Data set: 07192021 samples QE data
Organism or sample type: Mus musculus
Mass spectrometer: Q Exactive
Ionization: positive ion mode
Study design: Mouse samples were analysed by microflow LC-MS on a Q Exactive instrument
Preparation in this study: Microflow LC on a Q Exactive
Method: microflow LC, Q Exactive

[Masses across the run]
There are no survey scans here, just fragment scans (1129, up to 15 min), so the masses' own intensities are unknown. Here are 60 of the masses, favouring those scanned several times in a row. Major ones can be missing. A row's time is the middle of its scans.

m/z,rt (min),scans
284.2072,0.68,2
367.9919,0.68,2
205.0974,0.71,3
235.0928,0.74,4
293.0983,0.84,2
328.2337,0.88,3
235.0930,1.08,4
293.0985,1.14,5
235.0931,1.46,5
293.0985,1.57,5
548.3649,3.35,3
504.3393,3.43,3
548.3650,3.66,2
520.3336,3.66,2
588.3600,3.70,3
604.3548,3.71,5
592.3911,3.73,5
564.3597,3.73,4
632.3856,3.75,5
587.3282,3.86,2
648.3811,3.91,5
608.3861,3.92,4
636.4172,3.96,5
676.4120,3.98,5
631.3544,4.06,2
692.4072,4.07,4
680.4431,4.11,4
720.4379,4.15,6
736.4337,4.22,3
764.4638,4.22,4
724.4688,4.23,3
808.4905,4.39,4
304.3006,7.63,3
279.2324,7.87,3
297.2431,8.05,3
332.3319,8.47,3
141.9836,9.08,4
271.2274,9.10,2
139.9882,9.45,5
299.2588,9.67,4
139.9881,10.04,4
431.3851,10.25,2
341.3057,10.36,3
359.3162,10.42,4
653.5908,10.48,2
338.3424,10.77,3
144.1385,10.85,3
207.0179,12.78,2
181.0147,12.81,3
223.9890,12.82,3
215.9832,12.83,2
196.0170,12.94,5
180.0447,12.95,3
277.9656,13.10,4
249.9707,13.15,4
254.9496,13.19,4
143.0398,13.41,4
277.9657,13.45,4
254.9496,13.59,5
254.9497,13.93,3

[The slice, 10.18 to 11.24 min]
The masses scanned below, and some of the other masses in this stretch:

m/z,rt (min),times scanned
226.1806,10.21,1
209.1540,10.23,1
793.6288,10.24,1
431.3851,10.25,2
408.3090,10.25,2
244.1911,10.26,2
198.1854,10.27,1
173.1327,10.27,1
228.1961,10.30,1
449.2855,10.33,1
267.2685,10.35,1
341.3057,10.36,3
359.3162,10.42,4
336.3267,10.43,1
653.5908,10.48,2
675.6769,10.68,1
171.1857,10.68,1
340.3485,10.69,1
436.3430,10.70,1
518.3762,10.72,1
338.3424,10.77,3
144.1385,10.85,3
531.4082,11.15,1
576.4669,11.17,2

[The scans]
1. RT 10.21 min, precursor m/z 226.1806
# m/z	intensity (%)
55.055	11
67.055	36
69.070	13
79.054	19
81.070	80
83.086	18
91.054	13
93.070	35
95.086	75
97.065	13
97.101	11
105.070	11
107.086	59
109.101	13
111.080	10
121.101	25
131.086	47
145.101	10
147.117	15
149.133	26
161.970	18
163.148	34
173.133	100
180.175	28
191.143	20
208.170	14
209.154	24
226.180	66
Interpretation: Ion formula C13H24NO2+; adduct and structure open.
Peak assignments:
55.055 = C4H7+ (loss of C9H17NO2)
67.055 = C5H7+ (loss of C8H17NO2)
69.070 = C5H9+ (loss of C8H15NO2)
79.054 = C6H7+ (loss of C7H17NO2)
81.070 = C6H9+ (loss of C7H15NO2)
83.086 = C6H11+ (loss of C7H13NO2)
91.054 = C7H7+
93.070 = C7H9+ (loss of C6H15NO2)
95.086 = C7H11+ (loss of C6H13NO2)
97.065 = C6H9O+ (loss of C7H15NO)
97.101 = C7H13+ (loss of C6H11NO2)
105.070 = C8H9+
107.086 = C8H11+ (loss of C5H13NO2)
109.101 = C8H13+ (loss of C5H11NO2)
111.080 = C7H11O+ (loss of C6H13NO)
121.101 = C9H13+ (loss of C4H11NO2)
131.086 = C10H11+
145.101 = C11H13+
147.117 = C11H15+
149.133 = C11H17+ (loss of C2H7NO2)
163.148 = C12H19+ (loss of CH5NO2)
173.133 = C13H17+ (loss of 2 H2O + NH3)
180.175 = C12H22N+ (loss of CH2O2)
191.143 = C13H19O+ (loss of H2O + NH3)
208.170 = C13H22NO+ (loss of H2O)
209.154 = C13H21O2+ (loss of NH3)
226.180 = C13H24NO2+ precursor

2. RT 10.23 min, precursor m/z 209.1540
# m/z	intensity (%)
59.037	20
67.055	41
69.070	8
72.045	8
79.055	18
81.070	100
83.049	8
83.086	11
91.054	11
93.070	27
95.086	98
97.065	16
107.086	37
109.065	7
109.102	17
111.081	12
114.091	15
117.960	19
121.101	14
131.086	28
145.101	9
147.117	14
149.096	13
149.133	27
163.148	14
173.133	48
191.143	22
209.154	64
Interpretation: Ion formula C13H21O2+; adduct and structure open.
Peak assignments:
67.055 = C5H7+ (loss of C8H14O2)
69.070 = C5H9+ (loss of C8H12O2)
79.055 = C6H7+ (loss of C7H14O2)
81.070 = C6H9+ (loss of C7H12O2)
83.049 = C5H7O+ (loss of C8H14O)
83.086 = C6H11+ (loss of C7H10O2)
91.054 = C7H7+ (loss of C6H14O2)
93.070 = C7H9+ (loss of C6H12O2)
95.086 = C7H11+ (loss of C6H10O2)
97.065 = C6H9O+ (loss of C7H12O)
107.086 = C8H11+ (loss of C5H10O2)
109.065 = C7H9O+ (loss of C6H12O)
109.102 = C8H13+ (loss of C5H8O2)
111.081 = C7H11O+ (loss of C6H10O)
121.101 = C9H13+ (loss of C4H8O2)
131.086 = C10H11+
145.101 = C11H13+
147.117 = C11H15+ (loss of C2H6O2)
149.096 = C10H13O+ (loss of C3H8O)
149.133 = C11H17+ (loss of C2H4O2)
163.148 = C12H19+ (loss of CH2O2)
173.133 = C13H17+ (loss of 2 H2O)
191.143 = C13H19O+ (loss of H2O)
209.154 = C13H21O2+ precursor

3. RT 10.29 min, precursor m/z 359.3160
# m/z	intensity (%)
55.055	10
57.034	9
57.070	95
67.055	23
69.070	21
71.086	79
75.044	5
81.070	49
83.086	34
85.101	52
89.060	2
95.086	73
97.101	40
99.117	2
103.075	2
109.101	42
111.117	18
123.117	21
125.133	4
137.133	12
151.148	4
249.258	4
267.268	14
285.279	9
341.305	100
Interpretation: MG 18:0, C21H42O4, [M+H]+ (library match). Compound class: monoacylglycerol.
Peak assignments:
55.055 = C4H7+
57.034 = C3H5O+
57.070 = C4H9+
67.055 = C5H7+
69.070 = C5H9+
71.086 = C5H11+
75.044 = C3H7O2+
81.070 = C6H9+
83.086 = C6H11+
85.101 = C6H13+
95.086 = C7H11+
97.101 = C7H13+
99.117 = C7H15+
103.075 = C5H11O2+
109.101 = C8H13+
111.117 = C8H15+
123.117 = C9H15+
125.133 = C9H17+
137.133 = C10H17+
151.148 = C11H19+
249.258 = C18H33+
267.268 = C18H35O+ (loss of C3H8O3)
285.279 = C18H37O2+ (loss of C3H6O2)
341.305 = C21H41O3+ (loss of H2O)

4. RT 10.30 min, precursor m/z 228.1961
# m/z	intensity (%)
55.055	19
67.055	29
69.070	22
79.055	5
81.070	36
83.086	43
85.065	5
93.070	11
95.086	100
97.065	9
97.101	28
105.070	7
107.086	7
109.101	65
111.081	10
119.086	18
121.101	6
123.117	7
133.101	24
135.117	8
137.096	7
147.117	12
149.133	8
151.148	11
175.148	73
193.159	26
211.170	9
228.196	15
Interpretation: Ion formula C13H26NO2+; adduct and structure open. Class: Fatty Acyls.
Peak assignments:
55.055 = C4H7+ (loss of C9H19NO2)
67.055 = C5H7+ (loss of C8H19NO2)
69.070 = C5H9+ (loss of C8H17NO2)
79.055 = C6H7+
81.070 = C6H9+ (loss of C7H17NO2)
83.086 = C6H11+ (loss of C7H15NO2)
85.065 = C5H9O+ (loss of C8H17NO)
93.070 = C7H9+
95.086 = C7H11+ (loss of C6H15NO2)
97.065 = C6H9O+ (loss of C7H17NO)
97.101 = C7H13+ (loss of C6H13NO2)
105.070 = C8H9+
107.086 = C8H11+
109.101 = C8H13+ (loss of C5H13NO2)
111.081 = C7H11O+ (loss of C6H15NO)
119.086 = C9H11+
121.101 = C9H13+
123.117 = C9H15+ (loss of C4H11NO2)
133.101 = C10H13+
135.117 = C10H15+
147.117 = C11H15+
149.133 = C11H17+
151.148 = C11H19+ (loss of C2H7NO2)
175.148 = C13H19+ (loss of 2 H2O + NH3)
193.159 = C13H21O+ (loss of H2O + NH3)
211.170 = C13H23O2+ (loss of NH3)
228.196 = C13H26NO2+ precursor

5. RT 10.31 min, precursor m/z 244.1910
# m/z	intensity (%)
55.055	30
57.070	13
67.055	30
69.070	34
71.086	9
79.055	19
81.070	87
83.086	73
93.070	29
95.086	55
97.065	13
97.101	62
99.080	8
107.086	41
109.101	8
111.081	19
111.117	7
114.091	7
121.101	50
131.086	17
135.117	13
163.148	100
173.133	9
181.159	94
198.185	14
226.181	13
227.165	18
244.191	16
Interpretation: Likely formula C13H25NO3 ([M+H]+, ion C13H26NO3+). Class: Fatty Acyls.
Ranked candidates for C13H25NO3 [M+H]+:
0.13 13-amino-13-oxotridecanoic acid, NC(=O)CCCCCCCCCCCC(=O)O (in silico)
0.87 other
Peak assignments:
55.055 = C4H7+ (loss of C9H19NO3)
57.070 = C4H9+ (loss of C9H17NO3)
67.055 = C5H7+ (loss of C8H19NO3)
69.070 = C5H9+ (loss of C8H17NO3)
71.086 = C5H11+ (loss of C8H15NO3)
79.055 = C6H7+
81.070 = C6H9+ (loss of C7H17NO3)
83.086 = C6H11+ (loss of C7H15NO3)
93.070 = C7H9+
95.086 = C7H11+ (loss of C6H15NO3)
97.065 = C6H9O+ (loss of C7H17NO2)
97.101 = C7H13+ (loss of C6H13NO3)
99.080 = C6H11O+ (loss of C7H15NO2)
107.086 = C8H11+
109.101 = C8H13+ (loss of C5H13NO3)
111.081 = C7H11O+ (loss of C6H15NO2)
111.117 = C8H15+ (loss of C5H11NO3)
114.091 = C6H12NO+ (loss of C7H14O2)
121.101 = C9H13+
131.086 = C10H11+
135.117 = C10H15+
163.148 = C12H19+
173.133 = C13H17+
181.159 = C12H21O+ (loss of CH5NO2)
198.185 = C12H24NO+ (loss of CH2O2)
226.181 = C13H24NO2+ (loss of H2O)
227.165 = C13H23O3+ (loss of NH3)
244.191 = C13H26NO3+ precursor

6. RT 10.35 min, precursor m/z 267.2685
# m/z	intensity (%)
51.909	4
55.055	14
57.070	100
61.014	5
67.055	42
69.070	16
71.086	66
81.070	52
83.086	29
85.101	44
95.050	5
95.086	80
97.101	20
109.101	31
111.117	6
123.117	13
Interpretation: Ion formula C18H35O+; adduct and structure open. Class: Fatty Acyls.
Peak assignments:
55.055 = C4H7+
57.070 = C4H9+
67.055 = C5H7+
69.070 = C5H9+ (loss of C13H26O)
71.086 = C5H11+ (loss of C13H24O)
81.070 = C6H9+ (loss of C12H26O)
83.086 = C6H11+ (loss of C12H24O)
85.101 = C6H13+ (loss of C12H22O)
95.086 = C7H11+ (loss of C11H24O)
97.101 = C7H13+ (loss of C11H22O)
109.101 = C8H13+ (loss of C10H22O)
111.117 = C8H15+ (loss of C10H20O)
123.117 = C9H15+ (loss of C9H20O)

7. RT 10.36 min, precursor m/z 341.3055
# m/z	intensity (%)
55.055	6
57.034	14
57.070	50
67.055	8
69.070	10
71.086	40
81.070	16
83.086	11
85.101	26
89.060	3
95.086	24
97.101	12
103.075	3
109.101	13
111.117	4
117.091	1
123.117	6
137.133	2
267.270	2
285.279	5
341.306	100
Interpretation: Appears at about the same time as scan 3, and the two masses fit one molecule, C21H42O4, as [M+H]+ there and [M+H-H2O]+ here. The ion is then C21H41O3+.
Peak assignments:
55.055 = C4H7+
57.034 = C3H5O+
57.070 = C4H9+
67.055 = C5H7+
69.070 = C5H9+
71.086 = C5H11+
81.070 = C6H9+
83.086 = C6H11+
85.101 = C6H13+
95.086 = C7H11+
97.101 = C7H13+
103.075 = C5H11O2+
109.101 = C8H13+
111.117 = C8H15+
123.117 = C9H15+
137.133 = C10H17+
285.279 = C18H37O2+ (loss of C3H4O)
341.306 = C21H41O3+ precursor

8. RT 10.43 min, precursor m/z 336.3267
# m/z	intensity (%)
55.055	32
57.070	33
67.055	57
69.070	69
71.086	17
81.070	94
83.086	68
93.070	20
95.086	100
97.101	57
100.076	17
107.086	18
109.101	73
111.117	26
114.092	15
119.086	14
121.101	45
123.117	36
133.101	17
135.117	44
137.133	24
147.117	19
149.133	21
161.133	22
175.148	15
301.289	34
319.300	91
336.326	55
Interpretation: Likely formula C22H41NO ([M+H]+, ion C22H42NO+).
Peak assignments:
55.055 = C4H7+
57.070 = C4H9+
67.055 = C5H7+
69.070 = C5H9+
71.086 = C5H11+
81.070 = C6H9+
83.086 = C6H11+
93.070 = C7H9+
95.086 = C7H11+
97.101 = C7H13+
100.076 = C5H10NO+
107.086 = C8H11+
109.101 = C8H13+
111.117 = C8H15+
114.092 = C6H12NO+
119.086 = C9H11+
121.101 = C9H13+
123.117 = C9H15+
133.101 = C10H13+
135.117 = C10H15+
137.133 = C10H17+ (loss of C12H25NO)
147.117 = C11H15+
149.133 = C11H17+ (loss of C11H25NO)
161.133 = C12H17+
175.148 = C13H19+
301.289 = C22H37+ (loss of H2O + NH3)
319.300 = C22H39O+ (loss of NH3)
336.326 = C22H42NO+ precursor

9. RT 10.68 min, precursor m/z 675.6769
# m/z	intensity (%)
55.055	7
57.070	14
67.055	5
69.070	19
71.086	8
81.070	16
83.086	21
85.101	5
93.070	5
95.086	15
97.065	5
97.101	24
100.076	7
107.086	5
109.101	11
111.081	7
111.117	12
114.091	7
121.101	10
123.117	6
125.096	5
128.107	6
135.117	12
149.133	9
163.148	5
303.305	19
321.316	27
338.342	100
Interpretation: Ion formula C44H87N2O2+; adduct and structure open. Class: Fatty Acyls.
Peak assignments:
55.055 = C4H7+
57.070 = C4H9+
67.055 = C5H7+
69.070 = C5H9+
71.086 = C5H11+
81.070 = C6H9+
83.086 = C6H11+
85.101 = C6H13+
93.070 = C7H9+
95.086 = C7H11+
97.065 = C6H9O+
97.101 = C7H13+
100.076 = C5H10NO+
107.086 = C8H11+
109.101 = C8H13+
111.081 = C7H11O+
111.117 = C8H15+
114.091 = C6H12NO+
121.101 = C9H13+
123.117 = C9H15+
125.096 = C8H13O+
128.107 = C7H14NO+
135.117 = C10H15+
149.133 = C11H17+
163.148 = C12H19+
303.305 = C22H39+
321.316 = C22H41O+
338.342 = C22H44NO+

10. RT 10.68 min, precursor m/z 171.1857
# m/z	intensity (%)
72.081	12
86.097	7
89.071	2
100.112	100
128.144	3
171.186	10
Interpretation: Ion formula C10H23N2+; adduct and structure open.
Peak assignments:
72.081 = C4H10N+ (loss of C6H13N)
86.097 = C5H12N+ (loss of C5H11N)
100.112 = C6H14N+ (loss of C4H9N)
171.186 = C10H23N2+ precursor

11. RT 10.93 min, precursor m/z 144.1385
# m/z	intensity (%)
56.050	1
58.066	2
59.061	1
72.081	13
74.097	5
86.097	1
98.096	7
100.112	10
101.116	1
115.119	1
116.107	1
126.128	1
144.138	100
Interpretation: Likely formula C8H17NO ([M+H]+, ion C8H18NO+).
Ranked candidates for C8H17NO [M+H]+:
0.26 3-(diethylamino)butan-2-one, CCN(CC)C(C)C(C)=O
0.74 other
Peak assignments:
56.050 = C3H6N+ (loss of C5H12O)
58.066 = C3H8N+ (loss of C5H10O)
72.081 = C4H10N+ (loss of C4H8O)
74.097 = C4H12N+ (loss of C4H6O)
86.097 = C5H12N+ (loss of C3H6O)
98.096 = C6H12N+ (loss of C2H6O)
100.112 = C6H14N+ (loss of C2H4O)
116.107 = C6H14NO+ (loss of C2H4)
126.128 = C8H16N+ (loss of H2O)
144.138 = C8H18NO+ precursor

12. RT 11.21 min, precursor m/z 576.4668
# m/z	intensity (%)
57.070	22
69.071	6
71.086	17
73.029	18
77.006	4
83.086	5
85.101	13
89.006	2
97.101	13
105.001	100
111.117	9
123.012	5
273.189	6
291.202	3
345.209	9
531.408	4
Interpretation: Likely formula C32H62O5S ([M+NH4]+, ion C32H66NO5S+). Class: Carboxylic acids and derivatives.
Ranked candidates for C32H62O5S [M+NH4]+:
0.20 CCCCCCCCCCCCCCOC(=O)CCS(=O)CCC(=O)OCCCCCCCCCCCC (in silico)
0.80 other
Peak assignments:
57.070 = C4H9+
69.071 = C5H9+
71.086 = C5H11+
73.029 = C3H5O2+
83.086 = C6H11+
85.101 = C6H13+
97.101 = C7H13+
105.001 = C3H5O2S+
111.117 = C8H15+
123.012 = C3H7O3S+
273.189 = C15H29O2S+
531.408 = C30H59O5S+ (loss of C2H7N)

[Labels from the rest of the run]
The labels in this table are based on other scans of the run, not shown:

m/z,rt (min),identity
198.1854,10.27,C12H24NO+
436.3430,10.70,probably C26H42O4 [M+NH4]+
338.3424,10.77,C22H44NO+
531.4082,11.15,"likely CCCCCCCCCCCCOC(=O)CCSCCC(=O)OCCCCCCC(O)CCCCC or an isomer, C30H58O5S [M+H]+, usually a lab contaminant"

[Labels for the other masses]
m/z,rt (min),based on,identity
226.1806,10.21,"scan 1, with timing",probably [M+H-H2O]+ of the molecule that gives 244.1911 (C13H25NO3)
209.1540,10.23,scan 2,C13H21O2+
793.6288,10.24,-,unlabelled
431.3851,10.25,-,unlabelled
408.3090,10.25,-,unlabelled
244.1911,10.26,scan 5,probably C13H25NO3 [M+H]+
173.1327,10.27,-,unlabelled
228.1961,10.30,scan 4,C13H26NO2+
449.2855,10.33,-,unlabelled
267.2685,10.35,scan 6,C18H35O+
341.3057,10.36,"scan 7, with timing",probably [M+H-H2O]+ of the molecule that gives 359.3162 (putatively MG 18:0)
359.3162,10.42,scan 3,"putatively MG 18:0, C21H42O4 [M+H]+"
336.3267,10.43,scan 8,probably C22H41NO [M+H]+
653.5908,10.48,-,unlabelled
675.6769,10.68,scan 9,C44H87N2O2+
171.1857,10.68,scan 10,C10H23N2+
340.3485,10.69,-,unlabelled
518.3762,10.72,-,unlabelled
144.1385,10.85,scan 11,probably C8H17NO [M+H]+
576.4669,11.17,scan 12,probably C32H62O5S [M+NH4]+

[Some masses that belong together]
- At 10.26 min, 2 masses probably come from one molecule, C13H25NO3: 244.1911 [M+H]+ and 226.1806 [M+H-H2O]+.
- At 10.42 min, 2 masses probably come from one molecule, putatively MG 18:0 (C21H42O4): 359.3162 [M+H]+ and 341.3057 [M+H-H2O]+.